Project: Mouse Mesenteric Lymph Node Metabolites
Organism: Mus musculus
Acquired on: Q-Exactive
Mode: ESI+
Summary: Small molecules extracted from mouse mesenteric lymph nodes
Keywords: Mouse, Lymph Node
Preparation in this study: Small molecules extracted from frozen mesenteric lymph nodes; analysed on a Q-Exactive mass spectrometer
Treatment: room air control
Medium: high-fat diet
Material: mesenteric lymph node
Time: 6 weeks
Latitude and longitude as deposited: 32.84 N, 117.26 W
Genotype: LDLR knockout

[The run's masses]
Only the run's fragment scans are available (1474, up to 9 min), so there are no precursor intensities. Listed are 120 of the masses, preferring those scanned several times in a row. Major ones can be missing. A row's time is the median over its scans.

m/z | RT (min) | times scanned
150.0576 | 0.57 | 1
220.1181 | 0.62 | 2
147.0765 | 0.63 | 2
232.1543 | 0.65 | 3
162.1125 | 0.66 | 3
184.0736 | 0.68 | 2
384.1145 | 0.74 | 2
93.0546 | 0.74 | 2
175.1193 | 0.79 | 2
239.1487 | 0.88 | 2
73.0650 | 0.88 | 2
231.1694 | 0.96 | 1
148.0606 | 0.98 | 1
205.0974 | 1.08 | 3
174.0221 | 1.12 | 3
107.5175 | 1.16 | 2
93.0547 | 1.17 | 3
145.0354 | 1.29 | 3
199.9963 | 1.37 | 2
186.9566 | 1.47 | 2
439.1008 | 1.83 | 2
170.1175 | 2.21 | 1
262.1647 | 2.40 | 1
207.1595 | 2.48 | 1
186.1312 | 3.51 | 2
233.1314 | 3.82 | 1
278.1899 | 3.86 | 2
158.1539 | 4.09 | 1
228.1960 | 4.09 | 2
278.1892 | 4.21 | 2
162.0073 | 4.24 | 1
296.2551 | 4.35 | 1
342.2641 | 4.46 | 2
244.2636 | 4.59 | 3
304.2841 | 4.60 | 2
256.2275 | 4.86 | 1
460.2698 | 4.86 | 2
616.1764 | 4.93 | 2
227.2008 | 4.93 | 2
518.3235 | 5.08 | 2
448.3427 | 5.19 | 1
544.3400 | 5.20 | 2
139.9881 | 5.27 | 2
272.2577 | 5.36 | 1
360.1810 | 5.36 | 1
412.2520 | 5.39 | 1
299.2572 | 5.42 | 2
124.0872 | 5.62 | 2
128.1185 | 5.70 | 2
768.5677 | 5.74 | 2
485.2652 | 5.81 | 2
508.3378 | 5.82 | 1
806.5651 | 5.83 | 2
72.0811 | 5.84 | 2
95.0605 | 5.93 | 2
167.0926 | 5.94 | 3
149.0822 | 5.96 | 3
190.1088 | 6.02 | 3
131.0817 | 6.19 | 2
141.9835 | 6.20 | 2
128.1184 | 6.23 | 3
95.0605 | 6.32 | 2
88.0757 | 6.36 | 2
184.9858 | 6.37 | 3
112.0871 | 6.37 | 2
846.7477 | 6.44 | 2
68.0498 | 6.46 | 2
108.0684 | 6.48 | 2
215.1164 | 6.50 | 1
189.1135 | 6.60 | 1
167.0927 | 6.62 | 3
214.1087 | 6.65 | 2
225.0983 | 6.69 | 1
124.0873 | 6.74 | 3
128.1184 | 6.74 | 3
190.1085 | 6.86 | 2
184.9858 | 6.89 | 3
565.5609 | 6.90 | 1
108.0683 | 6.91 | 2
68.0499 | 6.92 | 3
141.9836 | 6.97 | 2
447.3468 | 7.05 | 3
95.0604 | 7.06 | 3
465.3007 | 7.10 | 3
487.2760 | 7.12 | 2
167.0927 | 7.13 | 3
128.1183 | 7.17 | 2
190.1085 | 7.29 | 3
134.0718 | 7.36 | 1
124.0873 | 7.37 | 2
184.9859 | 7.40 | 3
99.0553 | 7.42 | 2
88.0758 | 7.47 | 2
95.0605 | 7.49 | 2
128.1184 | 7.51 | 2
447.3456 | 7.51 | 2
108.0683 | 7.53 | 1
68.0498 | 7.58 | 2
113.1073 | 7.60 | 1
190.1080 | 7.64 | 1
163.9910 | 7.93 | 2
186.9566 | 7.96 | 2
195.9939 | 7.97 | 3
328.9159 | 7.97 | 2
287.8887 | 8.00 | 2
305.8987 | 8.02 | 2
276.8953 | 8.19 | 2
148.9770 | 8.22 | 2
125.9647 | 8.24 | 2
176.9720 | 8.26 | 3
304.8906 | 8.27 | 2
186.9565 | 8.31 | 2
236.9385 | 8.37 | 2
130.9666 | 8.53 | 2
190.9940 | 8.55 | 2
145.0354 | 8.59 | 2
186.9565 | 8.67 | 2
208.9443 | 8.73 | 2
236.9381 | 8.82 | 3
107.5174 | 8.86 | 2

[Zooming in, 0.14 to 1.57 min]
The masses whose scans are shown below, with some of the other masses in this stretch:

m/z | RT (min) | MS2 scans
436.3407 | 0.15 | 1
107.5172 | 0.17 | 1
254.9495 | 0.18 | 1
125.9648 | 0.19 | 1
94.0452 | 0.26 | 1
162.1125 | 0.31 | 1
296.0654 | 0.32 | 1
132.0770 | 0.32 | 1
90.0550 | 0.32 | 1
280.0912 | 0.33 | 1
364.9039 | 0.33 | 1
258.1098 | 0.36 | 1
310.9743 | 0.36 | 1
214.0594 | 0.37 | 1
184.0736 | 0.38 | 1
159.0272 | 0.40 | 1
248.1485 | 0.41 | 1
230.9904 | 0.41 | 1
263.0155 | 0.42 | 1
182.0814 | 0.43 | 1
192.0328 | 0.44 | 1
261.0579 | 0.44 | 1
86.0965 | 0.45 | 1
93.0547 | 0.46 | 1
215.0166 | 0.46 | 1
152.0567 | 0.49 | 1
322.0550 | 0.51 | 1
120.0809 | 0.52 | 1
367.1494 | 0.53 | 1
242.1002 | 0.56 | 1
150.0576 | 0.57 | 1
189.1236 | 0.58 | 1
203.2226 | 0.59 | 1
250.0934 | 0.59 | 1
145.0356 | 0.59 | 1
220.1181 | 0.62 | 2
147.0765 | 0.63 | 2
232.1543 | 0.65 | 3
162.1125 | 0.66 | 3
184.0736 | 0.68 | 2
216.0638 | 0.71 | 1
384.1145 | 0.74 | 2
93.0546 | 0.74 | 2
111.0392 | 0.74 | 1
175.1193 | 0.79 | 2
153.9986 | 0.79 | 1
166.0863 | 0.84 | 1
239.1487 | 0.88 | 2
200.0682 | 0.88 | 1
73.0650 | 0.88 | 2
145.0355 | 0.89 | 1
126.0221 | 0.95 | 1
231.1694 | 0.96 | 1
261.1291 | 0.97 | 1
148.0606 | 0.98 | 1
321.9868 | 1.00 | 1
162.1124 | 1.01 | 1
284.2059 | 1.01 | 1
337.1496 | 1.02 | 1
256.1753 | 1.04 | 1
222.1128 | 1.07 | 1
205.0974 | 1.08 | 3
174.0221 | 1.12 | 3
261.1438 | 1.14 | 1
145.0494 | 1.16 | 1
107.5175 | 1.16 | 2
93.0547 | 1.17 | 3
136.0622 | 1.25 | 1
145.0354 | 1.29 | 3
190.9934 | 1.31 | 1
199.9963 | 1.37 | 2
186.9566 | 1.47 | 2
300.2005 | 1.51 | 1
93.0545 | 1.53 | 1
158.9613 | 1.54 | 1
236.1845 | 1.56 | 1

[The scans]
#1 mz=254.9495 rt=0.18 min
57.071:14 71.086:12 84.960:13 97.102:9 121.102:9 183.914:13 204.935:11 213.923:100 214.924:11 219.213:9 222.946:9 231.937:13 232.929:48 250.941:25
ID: Probably not a sample metabolite as such: iron adduct ion, FeC4H9NO6S+.

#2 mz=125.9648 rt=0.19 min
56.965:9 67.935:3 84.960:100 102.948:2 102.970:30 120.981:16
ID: Likely inorganic or metal-containing ion.

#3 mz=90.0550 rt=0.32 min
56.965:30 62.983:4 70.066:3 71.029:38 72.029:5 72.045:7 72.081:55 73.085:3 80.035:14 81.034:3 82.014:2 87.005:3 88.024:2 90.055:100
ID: Composition C3H8NO2+; not identified further. Possibly formed in the source. Some main peaks are unassigned, so the spectrum may be mixed.

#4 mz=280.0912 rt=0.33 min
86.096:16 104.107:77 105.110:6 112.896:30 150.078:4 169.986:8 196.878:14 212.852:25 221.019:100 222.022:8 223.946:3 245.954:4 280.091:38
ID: [M+Na]+ of C8H20NO6P: Glycero-3-phosphocholine, C[N+](C)(C)CCOP(=O)([O-])OCC(O)CO. Likely class: Glycerophospholipids. A better scan would help confirm this.
Possible structures for C8H20NO6P [M+Na]+ (probability): 0.91 Glycero-3-phosphocholine, C[N+](C)(C)CCOP(=O)([O-])OCC(O)CO; 0.09 not listed
Annotated peaks: 86.096 C5H12N+; 104.107 C5H14NO+ choline; 221.019 C5H11NaO6P+ from *CCOP(=O)([O-])OCC(O)CO; 280.091 precursor

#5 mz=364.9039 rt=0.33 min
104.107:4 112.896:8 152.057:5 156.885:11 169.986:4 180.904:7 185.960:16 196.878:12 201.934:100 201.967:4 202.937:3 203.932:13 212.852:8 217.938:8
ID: Likely inorganic or metal-containing ion.

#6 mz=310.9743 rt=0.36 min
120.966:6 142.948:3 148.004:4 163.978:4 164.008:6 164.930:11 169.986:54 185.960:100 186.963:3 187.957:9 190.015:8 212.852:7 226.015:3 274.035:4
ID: Likely inorganic or metal-containing ion.

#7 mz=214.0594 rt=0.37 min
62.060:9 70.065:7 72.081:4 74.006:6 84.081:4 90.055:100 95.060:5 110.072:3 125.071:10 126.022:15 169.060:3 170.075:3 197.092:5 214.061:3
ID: Tentatively Citrulline, NC(=O)NCCCC(N)C(=O)O (C6H13N3O3, [M+K]+). The call may need more than this one scan.
Possible structures for C6H13N3O3 [M+K]+ (probability): 0.53 Citrulline, NC(=O)NCCCC(N)C(=O)O; 0.47 not listed
Annotated peaks: 62.060 C2H8NO+; 70.065 C4H8N+; 72.081 C4H10N+; 90.055 C3H8NO2+; 95.060 C5H7N2+; 125.071 C6H9N2O+; 214.061 precursor

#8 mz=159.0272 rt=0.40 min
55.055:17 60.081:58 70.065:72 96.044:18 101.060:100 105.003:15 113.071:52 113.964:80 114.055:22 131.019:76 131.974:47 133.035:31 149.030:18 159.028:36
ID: Likely inorganic or metal-containing ion. A better scan would help confirm this.

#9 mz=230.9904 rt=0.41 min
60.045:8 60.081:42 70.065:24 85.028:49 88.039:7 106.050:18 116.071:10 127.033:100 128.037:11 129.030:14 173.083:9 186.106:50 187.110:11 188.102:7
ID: No confident formula. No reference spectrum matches.

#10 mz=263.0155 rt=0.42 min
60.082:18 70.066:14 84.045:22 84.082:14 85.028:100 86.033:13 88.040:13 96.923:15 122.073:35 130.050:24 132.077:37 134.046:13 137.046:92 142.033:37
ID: By mass alone: 85.028 C4H5O2+, 60.082 C3H10N+. Possible markers: 85.028 (the acylcarnitine marker). No confident formula. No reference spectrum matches.

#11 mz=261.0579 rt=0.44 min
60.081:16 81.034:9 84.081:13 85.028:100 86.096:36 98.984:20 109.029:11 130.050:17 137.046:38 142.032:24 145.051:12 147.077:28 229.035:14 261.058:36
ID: By mass alone: 130.050 C5H8NO3+, 85.028 C4H5O2+, 60.081 C3H10N+. Possible markers: 85.028 (the acylcarnitine marker). No confident formula. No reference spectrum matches.

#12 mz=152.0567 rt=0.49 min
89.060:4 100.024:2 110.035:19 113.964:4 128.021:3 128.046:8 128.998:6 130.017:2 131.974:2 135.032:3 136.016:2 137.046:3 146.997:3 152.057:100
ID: Composition C5H6N5O+; not identified further.

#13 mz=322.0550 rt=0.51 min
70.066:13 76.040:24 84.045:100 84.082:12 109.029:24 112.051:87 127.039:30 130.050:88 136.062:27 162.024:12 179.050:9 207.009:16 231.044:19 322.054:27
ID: By mass alone: 130.050 C5H8NO3+, 84.082 C5H10N+, 84.045 C4H6NO+, 76.040 C2H6NO2+, 70.066 C4H8N+. Possible markers: 84.045 (glutamate or glutamine fragment). No confident formula. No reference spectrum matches.

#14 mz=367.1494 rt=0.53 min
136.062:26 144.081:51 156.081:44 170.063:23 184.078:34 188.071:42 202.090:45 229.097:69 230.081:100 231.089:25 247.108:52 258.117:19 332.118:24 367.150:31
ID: Likely 1-beta-D-Glucopyranosyl-L-tryptophan, NC(Cc1cn(C2OC(CO)C(O)C(O)C2O)c2ccccc12)C(=O)O or a close isomer (C17H22N2O7, [M+H]+).
Annotated peaks: 136.062 C7H8N2O+•; 144.081 C10H10N+; 156.081 C11H10N+; 188.071 C11H10NO2+; 229.097 C13H13N2O2+; 230.081 C13H12NO3+; 231.089 C13H13NO3+•; 247.108 C13H15N2O3+; 367.150 precursor

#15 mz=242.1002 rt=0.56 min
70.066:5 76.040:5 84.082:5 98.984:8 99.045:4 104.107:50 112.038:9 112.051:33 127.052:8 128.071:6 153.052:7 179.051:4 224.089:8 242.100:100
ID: [M+Na]+ of C9H17NO5, probably pantothenic acid, CC(C)(CO)C(O)C(=O)NCCC(=O)O.
Possible structures for C9H17NO5 [M+Na]+ (probability): 0.84 pantothenic acid, CC(C)(CO)C(O)C(=O)NCCC(=O)O; 0.16 not listed
Annotated peaks: 70.066 C4H8N+; 76.040 C2H6NO2+; 84.082 C5H10N+; 99.045 C5H7O2+; 104.107 C5H14NO+; 112.038 C3H7NNaO2+; 128.071 C6H10NO2+; 153.052 C6H10NaO3+; 224.089 C9H15NNaO4+; 242.100 precursor

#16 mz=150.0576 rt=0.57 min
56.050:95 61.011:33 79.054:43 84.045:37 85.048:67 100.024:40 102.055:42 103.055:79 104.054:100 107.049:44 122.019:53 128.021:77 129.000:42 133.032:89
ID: [M+H]+ of C5H11NO2S, probably Methionine, CSCCC(N)C(=O)O. Some main peaks are unassigned, so the spectrum may be mixed.

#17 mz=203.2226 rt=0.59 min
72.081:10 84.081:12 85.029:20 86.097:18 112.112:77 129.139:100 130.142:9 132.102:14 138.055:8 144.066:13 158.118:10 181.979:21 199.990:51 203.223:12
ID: Ion C10H27N4+, likely [M+H]+ of C10H26N4; structure open. Some main peaks are unassigned, so the spectrum may be mixed.

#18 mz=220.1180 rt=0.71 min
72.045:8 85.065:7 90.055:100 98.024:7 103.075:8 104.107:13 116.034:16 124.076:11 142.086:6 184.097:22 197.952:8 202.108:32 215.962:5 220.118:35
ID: Comes out with scan 15, and the two masses fit one molecule, C9H17NO5, as [M+Na]+ there and [M+H]+ here. [M+H]+ of pantothenic acid (C9H17NO5); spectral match. CC(C)(CO)C(O)C(=O)NCCC(=O)O Regioisomers cannot be ruled out by MS2.
Annotated peaks: 72.045 C3H6NO+; 85.065 C5H9O+; 90.055 C3H8NO2+; 98.024 C4H4NO2+; 103.075 C5H11O2+ from *C(O)C(C)(C)CO; 116.034 C4H6NO3+ from *C(=O)NCCC(=O)O; 124.076 C7H10NO+; 142.086 C7H12NO2+; 184.097 C9H14NO3+; 202.108 C9H16NO4+; 220.118 precursor

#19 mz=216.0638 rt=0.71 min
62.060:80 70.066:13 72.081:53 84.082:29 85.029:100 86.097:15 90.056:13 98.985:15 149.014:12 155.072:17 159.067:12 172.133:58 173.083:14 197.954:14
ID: [M+H]+ of C5H14NO6P, probably glycerol-3-phosphoethanolamine, NCCOP(=O)(O)OCC(O)CO.
Possible structures for C5H14NO6P [M+H]+ (probability): 0.83 glycerol-3-phosphoethanolamine, NCCOP(=O)(O)OCC(O)CO; 0.17 not listed
Annotated peaks: 62.060 C2H8NO+; 70.066 C4H8N+; 72.081 C4H10N+; 84.082 C5H10N+; 85.029 C4H5O2+; 86.097 C5H12N+; 90.056 C3H8NO2+; 98.985 H4O4P+

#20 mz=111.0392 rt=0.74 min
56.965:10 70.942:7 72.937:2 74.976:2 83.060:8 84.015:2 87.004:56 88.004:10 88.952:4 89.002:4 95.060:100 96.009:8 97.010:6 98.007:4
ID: No confident formula. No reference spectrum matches.

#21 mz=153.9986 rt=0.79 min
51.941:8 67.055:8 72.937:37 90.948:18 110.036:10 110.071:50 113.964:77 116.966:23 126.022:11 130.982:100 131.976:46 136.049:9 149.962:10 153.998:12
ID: Likely inorganic or metal-containing ion. A better scan would help confirm this.

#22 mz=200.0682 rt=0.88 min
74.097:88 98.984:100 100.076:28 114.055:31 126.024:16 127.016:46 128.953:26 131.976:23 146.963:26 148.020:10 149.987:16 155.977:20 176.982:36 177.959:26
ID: Best ion formula, uncertain: C7H15KNO3+. This ion alone may not settle the call.
Annotated peaks: 74.097 C4H12N+; 98.984 C2H4KO2+; 100.076 C5H10NO+; 114.055 C5H8NO2+; 127.016 C4H8KO2+

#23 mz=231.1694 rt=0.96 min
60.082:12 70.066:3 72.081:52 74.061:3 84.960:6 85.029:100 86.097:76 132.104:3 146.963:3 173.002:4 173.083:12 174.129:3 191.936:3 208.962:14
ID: Ion C11H23N2O3+, likely [M+H]+ of C11H22N2O3; structure open.
Possible structures for C11H22N2O3 [M+H]+ (probability): 0.07 Valylleucine, CC(C)CC(NC(=O)C(N)C(C)C)C(=O)O; 0.07 ValylIsoleucine, CCC(C)C(NC(=O)C(N)C(C)C)C(=O)O; 0.86 not listed
Annotated peaks: 60.082 C3H10N+; 72.081 C4H10N+; 85.029 C4H5O2+; 86.097 C5H12N+

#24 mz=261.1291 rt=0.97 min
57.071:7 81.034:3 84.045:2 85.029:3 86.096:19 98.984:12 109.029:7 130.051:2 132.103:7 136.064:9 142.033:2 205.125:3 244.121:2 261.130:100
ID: By mass alone: 85.029 C4H5O2+, 84.045 C4H6NO+, 81.034 C5H5O+, 57.071 C4H9+. No confident formula. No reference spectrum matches.

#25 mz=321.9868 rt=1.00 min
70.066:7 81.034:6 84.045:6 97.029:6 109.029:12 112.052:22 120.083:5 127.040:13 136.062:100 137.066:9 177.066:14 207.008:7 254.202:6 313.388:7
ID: By mass alone: 127.040 C6H7O3+, 109.029 C6H5O2+, 84.045 C4H6NO+, 70.066 C4H8N+. No confident formula. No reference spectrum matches.

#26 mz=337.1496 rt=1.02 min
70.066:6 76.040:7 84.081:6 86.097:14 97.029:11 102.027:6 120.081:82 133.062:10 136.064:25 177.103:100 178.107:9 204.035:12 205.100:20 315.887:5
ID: [M+H]+ of C15H20N4O5; a weak lead is NCC(=O)NC(Cc1ccccc1)C(=O)NCC(=O)NCC(=O)O or something close to it.
Annotated peaks: 70.066 C4H8N+; 76.040 C2H6NO2+; 84.081 C5H10N+; 86.097 C5H12N+; 97.029 C5H5O2+; 120.081 C8H10N+; 133.062 C4H9N2O3+; 136.064 C7H8N2O+•; 177.103 C10H13N2O+

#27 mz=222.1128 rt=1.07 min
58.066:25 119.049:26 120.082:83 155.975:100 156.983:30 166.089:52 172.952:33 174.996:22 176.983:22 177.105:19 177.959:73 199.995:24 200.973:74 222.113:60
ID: Best ion formula, uncertain: C12H16NO3+. A better scan would help confirm this. Some main peaks are unassigned, so the spectrum may be mixed.

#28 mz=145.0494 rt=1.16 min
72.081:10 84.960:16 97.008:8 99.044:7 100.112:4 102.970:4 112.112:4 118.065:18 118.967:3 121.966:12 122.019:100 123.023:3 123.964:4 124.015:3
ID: Composition C6H9O4+; not identified further. Some main peaks are unassigned, so the spectrum may be mixed.

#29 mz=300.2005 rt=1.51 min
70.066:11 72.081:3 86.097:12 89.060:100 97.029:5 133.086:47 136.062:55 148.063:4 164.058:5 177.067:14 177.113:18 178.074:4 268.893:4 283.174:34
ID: [M+NH4]+ of C12H26O7, probably Hexaethylene glycol, OCCOCCOCCOCCOCCOCCO. Likely class: Organooxygen compounds.
Possible structures for C12H26O7 [M+NH4]+ (probability): 0.83 Hexaethylene glycol, OCCOCCOCCOCCOCCOCCO; 0.17 not listed
Annotated peaks: 89.060 C4H9O2+ from *CCOCCO; 97.029 C5H5O2+; 133.086 C6H13O3+ from *CCOCCOCCO; 283.174 C12H27O7+

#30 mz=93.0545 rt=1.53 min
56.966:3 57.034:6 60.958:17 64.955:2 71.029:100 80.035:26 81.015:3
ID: Composition C3H9O3+; not identified further. Some main peaks are unassigned, so the spectrum may be mixed.

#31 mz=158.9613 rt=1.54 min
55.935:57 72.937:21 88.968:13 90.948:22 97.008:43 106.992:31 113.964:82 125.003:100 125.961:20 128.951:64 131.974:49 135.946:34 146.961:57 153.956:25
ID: Likely salt cluster ion.

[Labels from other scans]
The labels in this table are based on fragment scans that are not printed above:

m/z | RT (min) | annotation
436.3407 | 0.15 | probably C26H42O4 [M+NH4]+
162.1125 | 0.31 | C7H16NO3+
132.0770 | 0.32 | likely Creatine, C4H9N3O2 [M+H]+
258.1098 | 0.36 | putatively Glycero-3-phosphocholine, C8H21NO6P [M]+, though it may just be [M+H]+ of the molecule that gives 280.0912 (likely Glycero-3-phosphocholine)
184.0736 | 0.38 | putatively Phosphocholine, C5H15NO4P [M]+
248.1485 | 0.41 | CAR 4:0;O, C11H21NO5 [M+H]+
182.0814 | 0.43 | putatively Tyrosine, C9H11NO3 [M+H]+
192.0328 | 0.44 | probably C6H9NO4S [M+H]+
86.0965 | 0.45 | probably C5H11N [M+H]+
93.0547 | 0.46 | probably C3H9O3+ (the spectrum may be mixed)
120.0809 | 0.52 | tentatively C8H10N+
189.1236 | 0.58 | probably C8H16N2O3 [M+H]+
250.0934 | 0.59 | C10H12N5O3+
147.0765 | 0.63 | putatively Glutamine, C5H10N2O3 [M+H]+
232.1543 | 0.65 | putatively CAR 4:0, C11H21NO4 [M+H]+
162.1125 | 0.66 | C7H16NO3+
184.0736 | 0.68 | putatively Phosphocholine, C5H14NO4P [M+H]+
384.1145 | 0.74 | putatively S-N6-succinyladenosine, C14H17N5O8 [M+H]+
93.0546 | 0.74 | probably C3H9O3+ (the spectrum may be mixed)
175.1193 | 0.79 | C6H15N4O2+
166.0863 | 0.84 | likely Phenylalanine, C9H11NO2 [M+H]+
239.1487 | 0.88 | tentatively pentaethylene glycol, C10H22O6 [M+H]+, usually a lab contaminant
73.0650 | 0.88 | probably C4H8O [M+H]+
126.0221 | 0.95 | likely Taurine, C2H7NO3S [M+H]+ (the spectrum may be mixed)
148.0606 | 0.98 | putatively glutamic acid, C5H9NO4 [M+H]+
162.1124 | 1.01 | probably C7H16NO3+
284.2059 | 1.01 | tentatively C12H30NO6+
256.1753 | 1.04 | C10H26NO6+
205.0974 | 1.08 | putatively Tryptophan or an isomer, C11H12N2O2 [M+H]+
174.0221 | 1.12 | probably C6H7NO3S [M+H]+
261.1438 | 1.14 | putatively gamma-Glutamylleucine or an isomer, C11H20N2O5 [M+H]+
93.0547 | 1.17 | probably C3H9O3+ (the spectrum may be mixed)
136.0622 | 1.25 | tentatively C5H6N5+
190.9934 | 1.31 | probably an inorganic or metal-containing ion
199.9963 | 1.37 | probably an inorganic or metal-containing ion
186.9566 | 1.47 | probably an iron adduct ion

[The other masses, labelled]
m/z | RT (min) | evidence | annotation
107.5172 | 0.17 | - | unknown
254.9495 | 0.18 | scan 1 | probably an iron adduct ion
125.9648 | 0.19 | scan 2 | probably an inorganic or metal-containing ion
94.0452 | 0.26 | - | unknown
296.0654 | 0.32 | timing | probably [M+K]+ of the molecule that gives 280.0912 (likely Glycero-3-phosphocholine)
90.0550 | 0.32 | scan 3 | probably C3H8NO2+ (the spectrum may be mixed)
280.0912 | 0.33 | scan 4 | likely Glycero-3-phosphocholine, C8H20NO6P [M+Na]+
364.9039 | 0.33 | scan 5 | probably an inorganic or metal-containing ion
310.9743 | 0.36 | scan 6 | probably an inorganic or metal-containing ion
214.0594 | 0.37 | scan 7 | tentatively Citrulline, C6H13N3O3 [M+K]+
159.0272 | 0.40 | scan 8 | probably an inorganic or metal-containing ion
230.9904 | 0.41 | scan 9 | unknown
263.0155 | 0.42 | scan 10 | unknown
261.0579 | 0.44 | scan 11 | unknown
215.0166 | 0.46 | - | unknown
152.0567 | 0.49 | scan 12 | probably C5H6N5O+
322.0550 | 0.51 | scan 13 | unknown
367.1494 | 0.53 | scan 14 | likely 1-beta-D-Glucopyranosyl-L-tryptophan or an isomer, C17H22N2O7 [M+H]+
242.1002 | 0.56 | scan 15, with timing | probably [M+Na]+ of the molecule that gives 220.1181 (putatively pantothenic acid)
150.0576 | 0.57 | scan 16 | likely Methionine, C5H11NO2S [M+H]+ (the spectrum may be mixed)
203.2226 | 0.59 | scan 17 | probably C10H26N4 [M+H]+ (the spectrum may be mixed)
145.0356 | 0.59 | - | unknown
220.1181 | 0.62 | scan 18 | putatively pantothenic acid, C9H17NO5 [M+H]+
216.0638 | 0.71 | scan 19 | likely glycerol-3-phosphoethanolamine, C5H14NO6P [M+H]+
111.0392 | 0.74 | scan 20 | unknown
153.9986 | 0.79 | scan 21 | probably an inorganic or metal-containing ion
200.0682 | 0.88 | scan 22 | tentatively C7H15KNO3+
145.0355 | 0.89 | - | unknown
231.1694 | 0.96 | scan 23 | probably C11H22N2O3 [M+H]+
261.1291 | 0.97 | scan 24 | unknown
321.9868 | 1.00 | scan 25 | unknown
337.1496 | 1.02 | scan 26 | tentatively NCC(=O)NC(Cc1ccccc1)C(=O)NCC(=O)NCC(=O)O or an isomer, C15H20N4O5 [M+H]+
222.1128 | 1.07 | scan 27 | tentatively C12H16NO3+ (the spectrum may be mixed)
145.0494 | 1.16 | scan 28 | probably C6H9O4+ (the spectrum may be mixed)
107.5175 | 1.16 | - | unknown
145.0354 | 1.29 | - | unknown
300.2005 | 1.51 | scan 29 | likely Hexaethylene glycol, C12H26O7 [M+NH4]+, usually a lab contaminant
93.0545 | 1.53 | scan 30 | probably C3H9O3+ (the spectrum may be mixed)
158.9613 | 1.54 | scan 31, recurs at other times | probably a salt cluster ion (perhaps background, or a peak's tail)
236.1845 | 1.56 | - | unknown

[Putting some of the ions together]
- At 0.33 min, 2 masses probably come from one molecule, likely Glycero-3-phosphocholine (C8H20NO6P): 280.0912 [M+Na]+ and 296.0654 [M+K]+.
- At 0.62 min, 2 masses probably come from one molecule, putatively pantothenic acid (C9H17NO5): 220.1181 [M+H]+ and 242.1002 [M+Na]+.